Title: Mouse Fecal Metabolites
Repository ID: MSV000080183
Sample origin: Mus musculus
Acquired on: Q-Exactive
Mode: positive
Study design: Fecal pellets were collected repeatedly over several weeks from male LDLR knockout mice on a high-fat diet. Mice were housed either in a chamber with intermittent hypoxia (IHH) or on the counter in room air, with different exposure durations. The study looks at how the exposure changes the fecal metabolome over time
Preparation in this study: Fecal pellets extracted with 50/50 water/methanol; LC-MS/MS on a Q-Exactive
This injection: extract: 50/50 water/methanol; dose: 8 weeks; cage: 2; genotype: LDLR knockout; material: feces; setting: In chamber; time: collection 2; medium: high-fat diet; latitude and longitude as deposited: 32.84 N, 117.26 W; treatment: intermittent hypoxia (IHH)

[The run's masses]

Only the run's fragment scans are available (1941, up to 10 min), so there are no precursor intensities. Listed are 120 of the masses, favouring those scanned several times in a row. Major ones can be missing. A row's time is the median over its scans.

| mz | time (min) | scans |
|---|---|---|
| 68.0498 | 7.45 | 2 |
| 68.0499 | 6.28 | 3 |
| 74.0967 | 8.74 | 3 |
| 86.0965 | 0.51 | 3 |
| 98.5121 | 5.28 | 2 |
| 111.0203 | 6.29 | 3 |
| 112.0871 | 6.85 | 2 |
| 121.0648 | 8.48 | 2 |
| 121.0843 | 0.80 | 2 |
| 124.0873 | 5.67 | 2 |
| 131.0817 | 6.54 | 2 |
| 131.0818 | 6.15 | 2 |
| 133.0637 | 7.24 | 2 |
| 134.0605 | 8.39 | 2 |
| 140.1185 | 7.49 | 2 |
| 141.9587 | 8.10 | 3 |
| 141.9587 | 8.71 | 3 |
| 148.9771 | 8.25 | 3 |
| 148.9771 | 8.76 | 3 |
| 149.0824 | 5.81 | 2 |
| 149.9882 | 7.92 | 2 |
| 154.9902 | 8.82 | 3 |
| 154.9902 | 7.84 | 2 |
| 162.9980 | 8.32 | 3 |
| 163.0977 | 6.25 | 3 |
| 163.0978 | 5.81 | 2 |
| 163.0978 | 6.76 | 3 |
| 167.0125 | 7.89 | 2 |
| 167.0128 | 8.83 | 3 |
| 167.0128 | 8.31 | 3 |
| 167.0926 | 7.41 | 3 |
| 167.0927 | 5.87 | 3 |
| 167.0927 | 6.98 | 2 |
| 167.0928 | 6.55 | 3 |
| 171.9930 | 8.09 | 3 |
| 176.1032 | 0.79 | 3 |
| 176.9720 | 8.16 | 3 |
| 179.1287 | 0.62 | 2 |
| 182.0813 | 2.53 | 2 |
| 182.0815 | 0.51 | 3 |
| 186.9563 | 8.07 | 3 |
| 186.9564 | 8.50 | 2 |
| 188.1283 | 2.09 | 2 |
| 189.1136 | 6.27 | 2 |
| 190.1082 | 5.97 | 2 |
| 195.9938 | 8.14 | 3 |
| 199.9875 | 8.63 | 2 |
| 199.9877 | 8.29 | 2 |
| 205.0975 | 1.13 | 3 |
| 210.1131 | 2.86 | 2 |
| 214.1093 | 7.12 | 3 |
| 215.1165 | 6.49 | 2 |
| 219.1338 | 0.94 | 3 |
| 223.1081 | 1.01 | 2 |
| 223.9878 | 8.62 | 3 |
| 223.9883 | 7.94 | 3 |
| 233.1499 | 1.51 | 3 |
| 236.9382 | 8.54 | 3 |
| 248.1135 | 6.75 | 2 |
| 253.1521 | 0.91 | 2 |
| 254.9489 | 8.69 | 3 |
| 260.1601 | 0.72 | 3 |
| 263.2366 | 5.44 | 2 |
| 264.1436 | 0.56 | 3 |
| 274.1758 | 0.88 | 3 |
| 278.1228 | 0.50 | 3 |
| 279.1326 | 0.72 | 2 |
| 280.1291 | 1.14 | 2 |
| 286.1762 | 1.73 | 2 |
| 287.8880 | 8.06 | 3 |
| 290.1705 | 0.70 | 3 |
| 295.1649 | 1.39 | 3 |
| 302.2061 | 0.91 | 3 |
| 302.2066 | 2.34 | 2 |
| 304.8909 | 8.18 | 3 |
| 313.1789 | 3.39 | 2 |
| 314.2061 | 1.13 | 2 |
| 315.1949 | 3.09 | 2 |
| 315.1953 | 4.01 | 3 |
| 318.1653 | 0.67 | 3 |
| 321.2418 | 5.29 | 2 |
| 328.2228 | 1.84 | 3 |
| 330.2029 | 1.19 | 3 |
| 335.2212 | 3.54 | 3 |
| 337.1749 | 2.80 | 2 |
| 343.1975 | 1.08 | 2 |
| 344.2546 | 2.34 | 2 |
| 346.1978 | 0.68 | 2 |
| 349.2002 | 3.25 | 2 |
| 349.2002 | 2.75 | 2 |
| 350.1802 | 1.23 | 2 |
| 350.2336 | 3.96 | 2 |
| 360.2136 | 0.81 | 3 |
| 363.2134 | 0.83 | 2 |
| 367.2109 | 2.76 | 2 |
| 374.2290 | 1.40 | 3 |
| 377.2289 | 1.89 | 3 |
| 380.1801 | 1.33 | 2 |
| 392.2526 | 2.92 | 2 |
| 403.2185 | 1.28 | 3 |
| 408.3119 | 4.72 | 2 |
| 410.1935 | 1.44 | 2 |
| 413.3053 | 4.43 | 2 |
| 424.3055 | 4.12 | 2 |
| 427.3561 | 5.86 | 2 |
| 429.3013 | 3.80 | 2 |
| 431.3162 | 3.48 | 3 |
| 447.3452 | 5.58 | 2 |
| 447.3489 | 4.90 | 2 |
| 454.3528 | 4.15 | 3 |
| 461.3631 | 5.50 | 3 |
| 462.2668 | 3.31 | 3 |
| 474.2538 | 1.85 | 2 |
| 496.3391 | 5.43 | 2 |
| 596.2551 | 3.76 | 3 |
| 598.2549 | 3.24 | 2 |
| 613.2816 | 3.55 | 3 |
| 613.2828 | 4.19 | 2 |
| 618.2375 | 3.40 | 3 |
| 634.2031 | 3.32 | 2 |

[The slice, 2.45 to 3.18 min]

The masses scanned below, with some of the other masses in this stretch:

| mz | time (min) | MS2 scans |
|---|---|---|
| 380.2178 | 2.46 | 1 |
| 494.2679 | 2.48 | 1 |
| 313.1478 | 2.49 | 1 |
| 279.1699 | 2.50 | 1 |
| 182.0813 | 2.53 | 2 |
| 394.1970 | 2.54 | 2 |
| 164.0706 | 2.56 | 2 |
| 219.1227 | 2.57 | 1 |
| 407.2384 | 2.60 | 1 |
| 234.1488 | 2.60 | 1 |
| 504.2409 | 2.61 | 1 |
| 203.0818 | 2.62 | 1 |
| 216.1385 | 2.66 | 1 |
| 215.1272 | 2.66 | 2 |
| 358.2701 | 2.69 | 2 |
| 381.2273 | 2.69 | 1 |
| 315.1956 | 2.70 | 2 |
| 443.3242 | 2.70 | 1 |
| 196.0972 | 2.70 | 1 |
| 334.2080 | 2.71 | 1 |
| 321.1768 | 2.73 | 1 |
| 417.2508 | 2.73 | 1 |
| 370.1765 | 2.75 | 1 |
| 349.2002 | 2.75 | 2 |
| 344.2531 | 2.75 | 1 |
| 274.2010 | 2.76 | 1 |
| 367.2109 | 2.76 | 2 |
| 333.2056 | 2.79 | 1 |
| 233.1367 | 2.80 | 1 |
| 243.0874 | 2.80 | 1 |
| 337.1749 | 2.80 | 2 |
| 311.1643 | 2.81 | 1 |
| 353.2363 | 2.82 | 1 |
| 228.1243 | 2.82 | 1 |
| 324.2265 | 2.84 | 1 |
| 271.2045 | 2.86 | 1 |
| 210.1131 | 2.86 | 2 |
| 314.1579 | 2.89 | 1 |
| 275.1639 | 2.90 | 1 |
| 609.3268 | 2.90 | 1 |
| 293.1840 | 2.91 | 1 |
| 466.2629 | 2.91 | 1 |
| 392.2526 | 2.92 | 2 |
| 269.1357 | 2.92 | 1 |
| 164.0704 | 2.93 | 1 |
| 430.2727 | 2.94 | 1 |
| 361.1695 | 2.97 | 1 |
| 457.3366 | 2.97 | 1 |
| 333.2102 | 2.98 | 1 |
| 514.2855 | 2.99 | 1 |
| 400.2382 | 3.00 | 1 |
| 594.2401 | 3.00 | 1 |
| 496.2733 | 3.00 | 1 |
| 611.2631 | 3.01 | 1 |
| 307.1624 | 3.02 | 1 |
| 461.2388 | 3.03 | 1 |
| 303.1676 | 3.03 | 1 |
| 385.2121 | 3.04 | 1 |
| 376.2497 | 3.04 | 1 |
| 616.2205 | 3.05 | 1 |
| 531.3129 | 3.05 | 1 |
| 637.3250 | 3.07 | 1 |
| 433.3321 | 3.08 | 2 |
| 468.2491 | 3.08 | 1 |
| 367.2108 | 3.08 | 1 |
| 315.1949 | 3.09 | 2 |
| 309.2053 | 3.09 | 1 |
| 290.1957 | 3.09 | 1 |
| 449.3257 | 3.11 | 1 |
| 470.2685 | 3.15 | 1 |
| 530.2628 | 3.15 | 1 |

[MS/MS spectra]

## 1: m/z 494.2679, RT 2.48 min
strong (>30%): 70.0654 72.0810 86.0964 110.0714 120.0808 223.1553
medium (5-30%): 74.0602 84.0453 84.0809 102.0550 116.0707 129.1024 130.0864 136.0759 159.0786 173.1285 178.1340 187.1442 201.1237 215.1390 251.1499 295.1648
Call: Small ions: 120.0808 C8H10N+, 116.0707 C5H10NO2+, 102.0550 C4H8NO2+, 86.0964 C5H12N+, 84.0809 C5H10N+, 84.0453 C4H6NO+, 74.0602 C3H8NO+, 72.0810 C4H10N+, 70.0654 C4H8N+.

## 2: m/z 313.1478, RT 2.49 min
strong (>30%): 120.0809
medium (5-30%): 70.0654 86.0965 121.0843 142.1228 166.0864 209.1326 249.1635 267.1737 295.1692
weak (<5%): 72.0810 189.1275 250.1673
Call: Small ions: 120.0809 C8H10N+, 86.0965 C5H12N+, 70.0654 C4H8N+.

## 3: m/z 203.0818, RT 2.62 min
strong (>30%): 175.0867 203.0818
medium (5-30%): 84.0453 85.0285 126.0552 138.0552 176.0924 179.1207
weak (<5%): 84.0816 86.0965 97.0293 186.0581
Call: Tentative composition C11H11N2O2+. The call may need more than this one scan.
Annotated peaks:
  m/z 84.0453 C4H6NO+
  m/z 85.0285 C4H5O2+
  m/z 97.0293 C5H5O2+
  m/z 126.0552 C6H8NO2+
  m/z 138.0552 C7H8NO2+
  m/z 175.0867 C10H11N2O+
  m/z 203.0818 C11H11N2O2+ (precursor)
Structure candidates for C11H10N2O2 [M+H]+, most likely first:
  0.14 2-(4-methylquinazolin-2-yl)acetic acid, Cc1nc(CC(=O)O)nc2ccccc12
  0.86 something else

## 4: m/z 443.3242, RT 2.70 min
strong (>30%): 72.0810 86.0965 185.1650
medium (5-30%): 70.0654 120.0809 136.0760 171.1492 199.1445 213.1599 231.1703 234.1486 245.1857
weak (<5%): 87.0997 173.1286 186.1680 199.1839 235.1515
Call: Likely formula C22H42N4O5 ([M+H]+, ion C22H43N4O5+). Likely class: Polypeptides.
Annotated peaks:
  m/z 70.0654 C4H8N+
  m/z 72.0810 C4H10N+
  m/z 86.0965 C5H12N+
  m/z 120.0809 C8H10N+
  m/z 136.0760 C8H10NO+
  m/z 171.1492 C9H19N2O+
  m/z 173.1286 C8H17N2O2+
  m/z 185.1650 C10H21N2O+
  m/z 199.1445 C10H19N2O2+
  m/z 213.1599 C11H21N2O2+
  m/z 231.1703 C11H23N2O3+
  m/z 234.1486 C14H20NO2+
  m/z 245.1857 C12H25N2O3+

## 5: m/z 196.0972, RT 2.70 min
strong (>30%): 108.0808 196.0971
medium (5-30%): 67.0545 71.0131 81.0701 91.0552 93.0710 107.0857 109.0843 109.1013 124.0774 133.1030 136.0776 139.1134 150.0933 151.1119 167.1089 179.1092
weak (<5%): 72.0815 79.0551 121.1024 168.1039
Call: Composition C10H14NO3+; not identified further.
Annotated peaks:
  m/z 67.0545 C5H7+
  m/z 71.0131 C3H3O2+
  m/z 72.0815 C4H10N+
  m/z 79.0551 C6H7+
  m/z 81.0701 C6H9+
  m/z 91.0552 C7H7+
  m/z 93.0710 C7H9+
  m/z 107.0857 C8H11+
  m/z 108.0808 C7H10N+
  m/z 109.1013 C8H13+
  m/z 196.0971 C10H14NO3+ (precursor)

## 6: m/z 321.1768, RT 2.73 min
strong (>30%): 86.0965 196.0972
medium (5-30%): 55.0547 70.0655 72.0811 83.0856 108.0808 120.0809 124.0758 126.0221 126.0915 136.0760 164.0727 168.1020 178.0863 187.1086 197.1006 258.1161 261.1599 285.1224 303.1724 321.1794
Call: Formula candidates: C12H25N4O6+ 0.10. Small ions: 120.0809 C8H10N+, 108.0808 C7H10N+, 86.0965 C5H12N+, 83.0856 C6H11+, 72.0811 C4H10N+, 70.0655 C4H8N+, 55.0547 C4H7+.

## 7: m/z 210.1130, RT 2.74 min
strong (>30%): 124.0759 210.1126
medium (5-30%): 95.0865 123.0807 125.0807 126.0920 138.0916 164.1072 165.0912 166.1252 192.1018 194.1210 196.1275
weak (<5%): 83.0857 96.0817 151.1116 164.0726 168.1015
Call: Composition C11H16NO3+; not identified further.
Annotated peaks:
  m/z 83.0857 C6H11+
  m/z 95.0865 C7H11+
  m/z 96.0817 C6H10N+
  m/z 123.0807 C8H11O+
  m/z 124.0759 C7H10NO+
  m/z 126.0920 C7H12NO+
  m/z 138.0916 C8H12NO+
  m/z 151.1116 C10H15O+
  m/z 164.1072 C10H14NO+
  m/z 165.0912 C10H13O2+
  m/z 168.1015 C9H14NO2+
  m/z 192.1018 C11H14NO2+
  m/z 210.1126 C11H16NO3+ (precursor)

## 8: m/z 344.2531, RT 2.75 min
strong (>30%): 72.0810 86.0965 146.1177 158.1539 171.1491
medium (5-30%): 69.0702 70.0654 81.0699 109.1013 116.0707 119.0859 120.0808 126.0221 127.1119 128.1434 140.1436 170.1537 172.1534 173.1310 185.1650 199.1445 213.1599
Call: Likely formula C17H33N3O4 ([M+H]+, ion C17H34N3O4+). Likely class: Polypeptides.
Annotated peaks:
  m/z 69.0702 C5H9+
  m/z 70.0654 C4H8N+
  m/z 72.0810 C4H10N+
  m/z 81.0699 C6H9+
  m/z 86.0965 C5H12N+
  m/z 109.1013 C8H13+
  m/z 116.0707 C5H10NO2+
  m/z 119.0859 C9H11+
  m/z 120.0808 C8H10N+
  m/z 127.1119 C8H15O+
  m/z 128.1434 C8H18N+
  m/z 140.1436 C9H18N+
  m/z 146.1177 C7H16NO2+
  m/z 158.1539 C9H20NO+
  m/z 170.1537 C10H20NO+
  m/z 171.1491 C9H19N2O+
  m/z 185.1650 C10H21N2O+
  m/z 199.1445 C10H19N2O2+
  m/z 213.1599 C11H21N2O2+
Structure candidates for C17H33N3O4 [M+H]+, most likely first:
  0.10 CCC(C)C(NC(=O)C(NC(=O)C(N)C(C)C)C(C)C)C(=O)OC (in silico)
  0.90 something else

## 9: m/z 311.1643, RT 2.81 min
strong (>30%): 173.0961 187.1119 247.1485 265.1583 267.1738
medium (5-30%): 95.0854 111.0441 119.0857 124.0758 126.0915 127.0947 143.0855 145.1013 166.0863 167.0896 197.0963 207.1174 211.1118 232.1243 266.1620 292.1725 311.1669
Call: Formula only (level 4): ion C20H23O3+; adduct uncertain.
Annotated peaks:
  m/z 95.0854 C7H11+
  m/z 111.0441 C6H7O2+
  m/z 119.0857 C9H11+
  m/z 143.0855 C11H11+
  m/z 145.1013 C11H13+
  m/z 173.0961 C12H13O+
  m/z 187.1119 C13H15O+
  m/z 197.0963 C14H13O+
  m/z 207.1174 C16H15+
  m/z 211.1118 C15H15O+
  m/z 232.1243 C18H16+•
  m/z 247.1485 C19H19+
  m/z 265.1583 C19H21O+
  m/z 267.1738 C19H23O+
  m/z 311.1669 C20H23O3+ (precursor)

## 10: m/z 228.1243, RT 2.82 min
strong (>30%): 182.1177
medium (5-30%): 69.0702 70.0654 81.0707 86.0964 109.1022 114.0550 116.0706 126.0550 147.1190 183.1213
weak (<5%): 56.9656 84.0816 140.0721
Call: Likely formula C11H17NO4 ([M+H]+, ion C11H18NO4+). Likely class: Carboxylic acids and derivatives.
Annotated peaks:
  m/z 69.0702 C5H9+
  m/z 70.0654 C4H8N+
  m/z 81.0707 C6H9+
  m/z 84.0816 C5H10N+
  m/z 86.0964 C5H12N+
  m/z 109.1022 C8H13+
  m/z 114.0550 C5H8NO2+
  m/z 116.0706 C5H10NO2+
  m/z 126.0550 C6H8NO2+
  m/z 182.1177 C10H16NO2+
Structure candidates for C11H17NO4 [M+H]+, most likely first:
  0.20 CCC(C)C(C(=O)O)N1C(=O)CC(C)C1=O
  0.80 something else

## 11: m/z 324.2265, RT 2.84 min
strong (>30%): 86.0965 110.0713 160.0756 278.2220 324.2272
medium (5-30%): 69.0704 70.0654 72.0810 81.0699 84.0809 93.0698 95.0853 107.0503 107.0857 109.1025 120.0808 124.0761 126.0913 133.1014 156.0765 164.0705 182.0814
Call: Likely formula C17H29N3O3 ([M+H]+, ion C17H30N3O3+). A better scan would help confirm this.
Annotated peaks:
  m/z 69.0704 C5H9+
  m/z 70.0654 C4H8N+
  m/z 72.0810 C4H10N+
  m/z 81.0699 C6H9+
  m/z 84.0809 C5H10N+
  m/z 86.0965 C5H12N+
  m/z 93.0698 C7H9+
  m/z 95.0853 C7H11+
  m/z 107.0857 C8H11+
  m/z 110.0713 C5H8N3+
  m/z 120.0808 C8H10N+
  m/z 124.0761 C7H10NO+
  m/z 126.0913 C7H12NO+
  m/z 133.1014 C10H13+
  m/z 156.0765 C6H10N3O2+
  m/z 160.0756 C10H10NO+
  m/z 164.0705 C9H10NO2+
  m/z 182.0814 C9H12NO3+
  m/z 278.2220 C16H28N3O+
  m/z 324.2272 C17H30N3O3+ (precursor)
Structure candidates for C17H29N3O3 [M+H]+, most likely first:
  0.11 His-C11:0, CCCCCCCCCCC(=O)NC(Cc1ncc[nH]1)C(=O)O
  0.89 something else

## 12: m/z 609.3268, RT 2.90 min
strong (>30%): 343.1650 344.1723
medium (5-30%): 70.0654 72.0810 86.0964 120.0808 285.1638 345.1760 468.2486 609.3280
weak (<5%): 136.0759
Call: Tentative composition C33H45N4O7+. Likely class: Tetrapyrroles and derivatives.
Annotated peaks:
  m/z 70.0654 C4H8N+
  m/z 72.0810 C4H10N+
  m/z 86.0964 C5H12N+
  m/z 120.0808 C8H10N+
  m/z 136.0759 C8H10NO+
  m/z 285.1638 C22H21+
  m/z 343.1650 C19H23N2O4+
  m/z 344.1723 C16H26NO7+
  m/z 468.2486 C26H34N3O5+
  m/z 609.3280 C33H45N4O7+ (precursor)

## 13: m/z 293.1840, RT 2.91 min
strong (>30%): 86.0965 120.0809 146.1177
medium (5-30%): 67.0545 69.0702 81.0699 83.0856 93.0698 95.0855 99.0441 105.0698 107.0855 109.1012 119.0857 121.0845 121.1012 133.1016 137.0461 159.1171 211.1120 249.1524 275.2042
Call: Likely formula C16H24N2O3 ([M+H]+, ion C16H25N2O3+). Likely class: Carboxylic acids and derivatives.
Annotated peaks:
  m/z 67.0545 C5H7+
  m/z 69.0702 C5H9+
  m/z 81.0699 C6H9+
  m/z 83.0856 C6H11+
  m/z 86.0965 C5H12N+
  m/z 93.0698 C7H9+
  m/z 95.0855 C7H11+
  m/z 99.0441 C5H7O2+
  m/z 105.0698 C8H9+
  m/z 107.0855 C8H11+
  m/z 109.1012 C8H13+
  m/z 119.0857 C9H11+
  m/z 120.0809 C8H10N+
  m/z 121.1012 C9H13+
  m/z 133.1016 C10H13+
  m/z 146.1177 C7H16NO2+
  m/z 159.1171 C12H15+
  m/z 211.1120 C15H15O+
Structure candidates for C16H24N2O3 [M+H]+, most likely first:
  0.20 COC(=O)C(CC(C)C)NC(=O)C(N)Cc1ccccc1
  0.80 something else

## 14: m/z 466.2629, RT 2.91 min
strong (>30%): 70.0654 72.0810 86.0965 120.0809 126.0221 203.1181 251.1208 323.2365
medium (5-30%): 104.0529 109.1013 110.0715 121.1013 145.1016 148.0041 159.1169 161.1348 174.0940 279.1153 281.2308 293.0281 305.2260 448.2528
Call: Composition C25H40NO5S+; not identified further. Likely class: Steroids and steroid derivatives. A better scan would help confirm this.
Annotated peaks:
  m/z 70.0654 C4H8N+
  m/z 72.0810 C4H10N+
  m/z 86.0965 C5H12N+
  m/z 104.0529 C4H10NS+
  m/z 109.1013 C8H13+
  m/z 120.0809 C8H10N+
  m/z 121.1013 C9H13+
  m/z 126.0221 C2H8NO3S+
  m/z 145.1016 C11H13+
  m/z 159.1169 C12H15+
  m/z 174.0940 C8H16NOS+
  m/z 281.2308 C18H33S+
  m/z 305.2260 C23H29+
  m/z 323.2365 C23H31O+
  m/z 448.2528 C25H38NO4S+

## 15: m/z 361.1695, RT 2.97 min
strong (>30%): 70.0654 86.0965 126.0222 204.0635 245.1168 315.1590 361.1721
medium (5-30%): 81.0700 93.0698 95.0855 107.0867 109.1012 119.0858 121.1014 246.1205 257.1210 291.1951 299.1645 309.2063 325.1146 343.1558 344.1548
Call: Formula candidates: C18H25N4O2S+ 0.11. Small ions: 121.1014 C9H13+, 119.0858 C9H11+, 109.1012 C8H13+, 107.0867 C8H11+, 95.0855 C7H11+, 93.0698 C7H9+, 86.0965 C5H12N+, 81.0700 C6H9+, 70.0654 C4H8N+.

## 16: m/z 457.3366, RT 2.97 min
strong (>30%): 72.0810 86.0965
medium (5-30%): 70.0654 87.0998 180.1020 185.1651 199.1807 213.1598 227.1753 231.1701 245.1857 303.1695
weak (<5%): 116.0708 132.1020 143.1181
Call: Likely formula C23H44N4O5 ([M+H]+, ion C23H45N4O5+).
Annotated peaks:
  m/z 70.0654 C4H8N+
  m/z 72.0810 C4H10N+
  m/z 86.0965 C5H12N+
  m/z 116.0708 C5H10NO2+
  m/z 132.1020 C6H14NO2+
  m/z 143.1181 C7H15N2O+
  m/z 180.1020 C10H14NO2+
  m/z 185.1651 C10H21N2O+
  m/z 199.1807 C11H23N2O+
  m/z 213.1598 C11H21N2O2+
  m/z 227.1753 C12H23N2O2+
  m/z 231.1701 C11H23N2O3+
  m/z 245.1857 C12H25N2O3+

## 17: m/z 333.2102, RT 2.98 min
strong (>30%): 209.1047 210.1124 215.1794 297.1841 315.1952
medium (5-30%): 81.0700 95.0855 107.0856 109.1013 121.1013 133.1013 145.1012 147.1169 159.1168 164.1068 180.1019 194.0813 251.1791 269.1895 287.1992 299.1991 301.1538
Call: Small ions: 159.1168 C12H15+, 147.1169 C11H15+, 145.1012 C11H13+, 133.1013 C10H13+, 121.1013 C9H13+, 109.1013 C8H13+, 107.0856 C8H11+, 95.0855 C7H11+, 81.0700 C6H9+.

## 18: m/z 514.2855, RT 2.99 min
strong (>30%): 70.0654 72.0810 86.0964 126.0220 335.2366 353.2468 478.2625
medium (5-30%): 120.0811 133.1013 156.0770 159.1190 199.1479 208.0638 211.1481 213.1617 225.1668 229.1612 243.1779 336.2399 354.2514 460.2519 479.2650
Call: Likely formula C26H43NO7S ([M+H]+, ion C26H44NO7S+). Likely class: Steroids and steroid derivatives.
Annotated peaks:
  m/z 70.0654 C4H8N+
  m/z 72.0810 C4H10N+
  m/z 86.0964 C5H12N+
  m/z 120.0811 C8H10N+
  m/z 126.0220 C2H8NO3S+
  m/z 133.1013 C10H13+
  m/z 199.1479 C15H19+
  m/z 208.0638 C7H14NO4S+
  m/z 211.1481 C16H19+
  m/z 225.1668 C14H25S+
  m/z 229.1612 C13H25OS+
  m/z 243.1779 C14H27OS+
  m/z 335.2366 C24H31O+
  m/z 353.2468 C24H33O2+
  m/z 460.2519 C26H38NO4S+
  m/z 478.2625 C26H40NO5S+
Structure candidates for C26H43NO7S [M+H]+, most likely first:
  0.18 7-oxo-taurodeoxycholate, CC(CCC(=O)NCCS(=O)(=O)O)C1CCC2C3C(=O)CC4CC(O)CCC4(C)C3CC(O)C12C
  0.04 CC(CCC(=O)NCCS(=O)(=O)O)C1CCC2C3C(=O)C(O)C4CC(O)CCC4(C)C3CCC12C (in silico)
  0.03 CC(CCC(=O)NCCS(=O)(=O)O)C1CC(O)C2=C3CCC4CC(O)CCC4(C)C3CC(O)C21C (in silico)
  0.75 something else

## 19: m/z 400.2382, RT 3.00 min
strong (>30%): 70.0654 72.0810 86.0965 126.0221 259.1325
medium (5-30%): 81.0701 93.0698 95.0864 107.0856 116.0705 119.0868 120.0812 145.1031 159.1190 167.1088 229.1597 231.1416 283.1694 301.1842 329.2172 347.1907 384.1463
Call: Small ions: 120.0812 C8H10N+, 116.0705 C5H10NO2+, 107.0856 C8H11+, 95.0864 C7H11+, 93.0698 C7H9+, 86.0965 C5H12N+, 81.0701 C6H9+, 72.0810 C4H10N+, 70.0654 C4H8N+.

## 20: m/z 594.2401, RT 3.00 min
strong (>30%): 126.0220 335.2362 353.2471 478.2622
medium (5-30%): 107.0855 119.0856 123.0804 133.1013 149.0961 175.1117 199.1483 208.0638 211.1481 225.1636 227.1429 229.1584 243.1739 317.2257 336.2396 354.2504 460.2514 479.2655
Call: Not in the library, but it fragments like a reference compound (CC(CCC(=O)NCCS(=O)(=O)O)C1CCC2C3CCC4CC(OS(=O)(=O)O)CCC4(C)C3CC(O)C12C) offset by +13.9793 = +O -H2. Likely C26H43NO10S2, observed as [M+H]+. The formula is firmer than the structure.
Annotated peaks:
  m/z 107.0855 C8H11+
  m/z 126.0220 C2H8NO3S+
  m/z 133.1013 C10H13+
  m/z 149.0961 C10H13O+
  m/z 175.1117 C12H15O+
  m/z 208.0638 C7H14NO4S+
  m/z 211.1481 C16H19+
  m/z 225.1636 C17H21+
  m/z 227.1429 C16H19O+
  m/z 229.1584 C16H21O+
  m/z 243.1739 C17H23O+
  m/z 335.2362 C24H31O+
  m/z 353.2471 C24H33O2+
  m/z 478.2622 C22H40NO10+

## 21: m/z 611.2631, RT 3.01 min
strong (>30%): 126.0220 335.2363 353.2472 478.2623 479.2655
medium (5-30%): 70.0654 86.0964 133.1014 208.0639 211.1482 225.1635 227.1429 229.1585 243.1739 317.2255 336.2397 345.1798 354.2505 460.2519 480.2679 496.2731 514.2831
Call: Comes out with scan 20, and the two masses fit one molecule, C26H43NO10S2, as [M+H]+ there and [M+NH4]+ here. That would make the ion C26H47N2O10S2+.
Annotated peaks:
  m/z 70.0654 C4H8N+
  m/z 86.0964 C5H12N+
  m/z 126.0220 C2H8NO3S+
  m/z 133.1014 C10H13+
  m/z 208.0639 C7H14NO4S+
  m/z 211.1482 C16H19+
  m/z 225.1635 C17H21+
  m/z 227.1429 C16H19O+
  m/z 229.1585 C16H21O+
  m/z 243.1739 C17H23O+
  m/z 460.2519 C22H38NO9+
  m/z 478.2623 C22H40NO10+
  m/z 514.2831 C26H44NO7S+
Structure candidates for C26H43NO10S2 [M+NH4]+, most likely first:
  0.10 Taurocholenate sulfate, CC(C=CC(=O)NCCS(=O)(=O)O)C1CCC2C3C(O)CC4CC(OS(=O)(=O)O)CCC4(C)C3CC(O)C12C
  0.07 CC(CCC(=O)NCCS(=O)(=O)O)C1CCC2C3C(OS(=O)(=O)O)CC4CC(=O)CCC4(C)C3CC(O)C12C (in silico)
  0.04 CC(CCC(=O)NCCS(=O)(=O)O)C1CCC2C3C(O)CC4CC(=O)CCC4(C)C3CC(OS(=O)(=O)O)C12C (in silico)
  0.79 something else

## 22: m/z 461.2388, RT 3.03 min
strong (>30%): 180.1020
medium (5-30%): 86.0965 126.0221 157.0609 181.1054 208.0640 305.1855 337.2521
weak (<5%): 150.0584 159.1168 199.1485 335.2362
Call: Formula candidates: C23H33N4O6+ 0.10. Small ions: 157.0609 C6H9N2O3+, 86.0965 C5H12N+.

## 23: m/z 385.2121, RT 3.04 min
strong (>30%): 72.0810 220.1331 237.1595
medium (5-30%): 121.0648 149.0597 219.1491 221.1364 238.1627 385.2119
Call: Composition C22H29N2O4+; not identified further.
Annotated peaks:
  m/z 72.0810 C4H10N+
  m/z 121.0648 C8H9O+
  m/z 149.0597 C9H9O2+
  m/z 219.1491 C13H19N2O+
  m/z 220.1331 C13H18NO2+
  m/z 237.1595 C13H21N2O2+
  m/z 385.2119 C22H29N2O4+ (precursor)

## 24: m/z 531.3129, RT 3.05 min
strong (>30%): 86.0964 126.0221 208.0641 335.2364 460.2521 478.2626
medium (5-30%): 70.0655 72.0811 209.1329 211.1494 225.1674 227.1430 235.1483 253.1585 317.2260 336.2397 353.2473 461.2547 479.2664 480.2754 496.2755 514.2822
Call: Appears at about the same time as scan 18, and the two masses fit one molecule, C26H43NO7S, as [M+H]+ there and [M+NH4]+ here. So this ion is probably C26H47N2O7S+.
Annotated peaks:
  m/z 70.0655 C4H8N+
  m/z 72.0811 C4H10N+
  m/z 86.0964 C5H12N+
  m/z 126.0221 C2H8NO3S+
  m/z 208.0641 C7H14NO4S+
  m/z 211.1494 C16H19+
  m/z 225.1674 C14H25S+
  m/z 227.1430 C16H19O+
  m/z 460.2521 C26H38NO4S+
  m/z 478.2626 C26H40NO5S+
  m/z 496.2755 C26H42NO6S+
  m/z 514.2822 C26H44NO7S+
Structure candidates for C26H43NO7S [M+NH4]+, most likely first:
  0.44 7-oxo-taurodeoxycholate, CC(CCC(=O)NCCS(=O)(=O)O)C1CCC2C3C(=O)CC4CC(O)CCC4(C)C3CC(O)C12C
  0.56 something else

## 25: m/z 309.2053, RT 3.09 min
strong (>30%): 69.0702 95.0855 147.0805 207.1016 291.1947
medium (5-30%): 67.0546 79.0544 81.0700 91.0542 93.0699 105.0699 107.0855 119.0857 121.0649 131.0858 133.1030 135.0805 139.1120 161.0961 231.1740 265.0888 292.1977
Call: Composition C18H29O4+; not identified further.
Annotated peaks:
  m/z 67.0546 C5H7+
  m/z 69.0702 C5H9+
  m/z 79.0544 C6H7+
  m/z 81.0700 C6H9+
  m/z 91.0542 C7H7+
  m/z 93.0699 C7H9+
  m/z 95.0855 C7H11+
  m/z 105.0699 C8H9+
  m/z 107.0855 C8H11+
  m/z 119.0857 C9H11+
  m/z 121.0649 C8H9O+
  m/z 131.0858 C10H11+
  m/z 135.0805 C9H11O+
  m/z 139.1120 C9H15O+
  m/z 147.0805 C10H11O+
  m/z 161.0961 C11H13O+
  m/z 207.1016 C12H15O3+
  m/z 231.1740 C16H23O+
  m/z 291.1947 C18H27O3+

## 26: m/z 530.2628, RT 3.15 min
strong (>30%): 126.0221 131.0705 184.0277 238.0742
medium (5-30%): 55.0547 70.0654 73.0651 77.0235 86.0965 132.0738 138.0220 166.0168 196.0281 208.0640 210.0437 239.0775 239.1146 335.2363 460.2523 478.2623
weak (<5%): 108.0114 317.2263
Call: Small ions: 86.0965 C5H12N+, 77.0235 C2H5O3+, 70.0654 C4H8N+, 55.0547 C4H7+.

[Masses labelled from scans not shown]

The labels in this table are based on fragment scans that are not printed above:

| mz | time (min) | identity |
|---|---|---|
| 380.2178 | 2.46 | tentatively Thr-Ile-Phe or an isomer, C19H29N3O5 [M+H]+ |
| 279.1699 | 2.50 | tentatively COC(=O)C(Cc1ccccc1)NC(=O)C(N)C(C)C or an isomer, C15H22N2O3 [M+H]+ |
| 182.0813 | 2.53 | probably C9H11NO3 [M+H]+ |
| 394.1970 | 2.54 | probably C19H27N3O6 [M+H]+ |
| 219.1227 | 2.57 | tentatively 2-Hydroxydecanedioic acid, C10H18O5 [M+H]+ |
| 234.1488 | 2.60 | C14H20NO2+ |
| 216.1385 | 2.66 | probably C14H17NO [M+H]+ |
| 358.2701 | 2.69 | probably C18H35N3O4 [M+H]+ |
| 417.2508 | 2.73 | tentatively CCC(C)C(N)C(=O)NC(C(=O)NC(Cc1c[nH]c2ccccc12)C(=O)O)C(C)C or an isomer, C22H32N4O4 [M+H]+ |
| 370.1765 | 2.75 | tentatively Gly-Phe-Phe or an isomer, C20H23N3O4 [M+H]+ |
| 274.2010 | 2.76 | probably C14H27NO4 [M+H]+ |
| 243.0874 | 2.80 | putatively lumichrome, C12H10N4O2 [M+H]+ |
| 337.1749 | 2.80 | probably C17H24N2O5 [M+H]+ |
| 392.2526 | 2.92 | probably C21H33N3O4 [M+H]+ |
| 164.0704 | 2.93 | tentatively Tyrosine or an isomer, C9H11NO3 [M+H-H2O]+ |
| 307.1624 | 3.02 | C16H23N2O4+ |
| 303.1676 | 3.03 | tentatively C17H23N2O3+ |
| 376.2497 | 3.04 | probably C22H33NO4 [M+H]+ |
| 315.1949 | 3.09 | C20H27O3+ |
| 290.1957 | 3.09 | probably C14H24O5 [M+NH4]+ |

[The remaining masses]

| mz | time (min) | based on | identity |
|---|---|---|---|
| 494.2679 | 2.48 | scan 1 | unlabelled |
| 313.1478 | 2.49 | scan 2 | unlabelled |
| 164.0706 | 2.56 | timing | probably [M+H-H2O]+ of the molecule that gives 182.0813 (C9H11NO3) |
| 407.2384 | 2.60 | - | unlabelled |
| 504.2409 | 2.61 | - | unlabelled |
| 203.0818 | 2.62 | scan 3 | tentatively C11H11N2O2+ |
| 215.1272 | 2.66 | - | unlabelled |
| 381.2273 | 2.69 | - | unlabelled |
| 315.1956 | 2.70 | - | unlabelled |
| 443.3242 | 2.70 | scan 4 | probably C22H42N4O5 [M+H]+ |
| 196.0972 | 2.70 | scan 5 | C10H14NO3+ |
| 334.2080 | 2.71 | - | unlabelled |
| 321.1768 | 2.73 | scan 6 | unlabelled |
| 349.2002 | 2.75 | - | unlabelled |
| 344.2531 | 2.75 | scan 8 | probably C17H33N3O4 [M+H]+ |
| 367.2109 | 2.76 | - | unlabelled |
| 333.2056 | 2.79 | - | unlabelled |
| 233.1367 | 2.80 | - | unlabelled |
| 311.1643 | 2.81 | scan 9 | C20H23O3+ |
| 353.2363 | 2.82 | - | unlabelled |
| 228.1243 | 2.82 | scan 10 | probably C11H17NO4 [M+H]+ |
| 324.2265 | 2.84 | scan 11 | probably C17H29N3O3 [M+H]+ |
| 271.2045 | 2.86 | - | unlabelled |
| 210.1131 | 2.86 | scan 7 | C11H16NO3+ |
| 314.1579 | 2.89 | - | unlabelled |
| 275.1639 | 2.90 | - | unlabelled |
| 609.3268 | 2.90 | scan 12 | tentatively C33H45N4O7+ |
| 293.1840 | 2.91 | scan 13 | probably C16H24N2O3 [M+H]+ |
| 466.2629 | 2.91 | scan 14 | probably C25H40NO5S+ |
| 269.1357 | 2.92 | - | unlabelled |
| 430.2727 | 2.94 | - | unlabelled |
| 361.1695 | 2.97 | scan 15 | unlabelled |
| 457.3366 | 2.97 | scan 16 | probably C23H44N4O5 [M+H]+ |
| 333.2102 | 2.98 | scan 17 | unlabelled |
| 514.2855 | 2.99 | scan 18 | probably C26H43NO7S [M+H]+ |
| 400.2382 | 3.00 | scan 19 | unlabelled |
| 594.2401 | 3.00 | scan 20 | probably C26H43NO10S2 [M+H]+ |
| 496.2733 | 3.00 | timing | probably [M+H-H2O]+ of the molecule that gives 514.2855 (C26H43NO7S) |
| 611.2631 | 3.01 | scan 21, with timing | probably [M+NH4]+ of the molecule that gives 594.2401 (C26H43NO10S2) |
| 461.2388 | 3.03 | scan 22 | unlabelled |
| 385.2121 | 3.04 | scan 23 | C22H29N2O4+ |
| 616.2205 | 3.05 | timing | probably [M+Na]+ of the molecule that gives 594.2401 (C26H43NO10S2) |
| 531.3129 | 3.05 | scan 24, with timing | probably [M+NH4]+ of the molecule that gives 514.2855 (C26H43NO7S) |
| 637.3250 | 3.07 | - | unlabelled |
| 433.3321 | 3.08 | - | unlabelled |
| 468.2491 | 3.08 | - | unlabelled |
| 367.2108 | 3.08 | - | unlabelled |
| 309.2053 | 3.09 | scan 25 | C18H29O4+ |
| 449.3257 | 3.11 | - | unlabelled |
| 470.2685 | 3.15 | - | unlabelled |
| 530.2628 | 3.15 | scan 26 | unlabelled |

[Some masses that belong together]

- At 2.53 min, 2 masses probably come from one molecule, C9H11NO3: 182.0813 [M+H]+ and 164.0706 [M+H-H2O]+.
- At 2.99 min, 3 masses probably come from one molecule, C26H43NO7S: 514.2855 [M+H]+, 531.3129 [M+NH4]+ and 496.2733 [M+H-H2O]+.
- At 3.00 min, 3 masses probably come from one molecule, C26H43NO10S2: 594.2401 [M+H]+, 616.2205 [M+Na]+ and 611.2631 [M+NH4]+.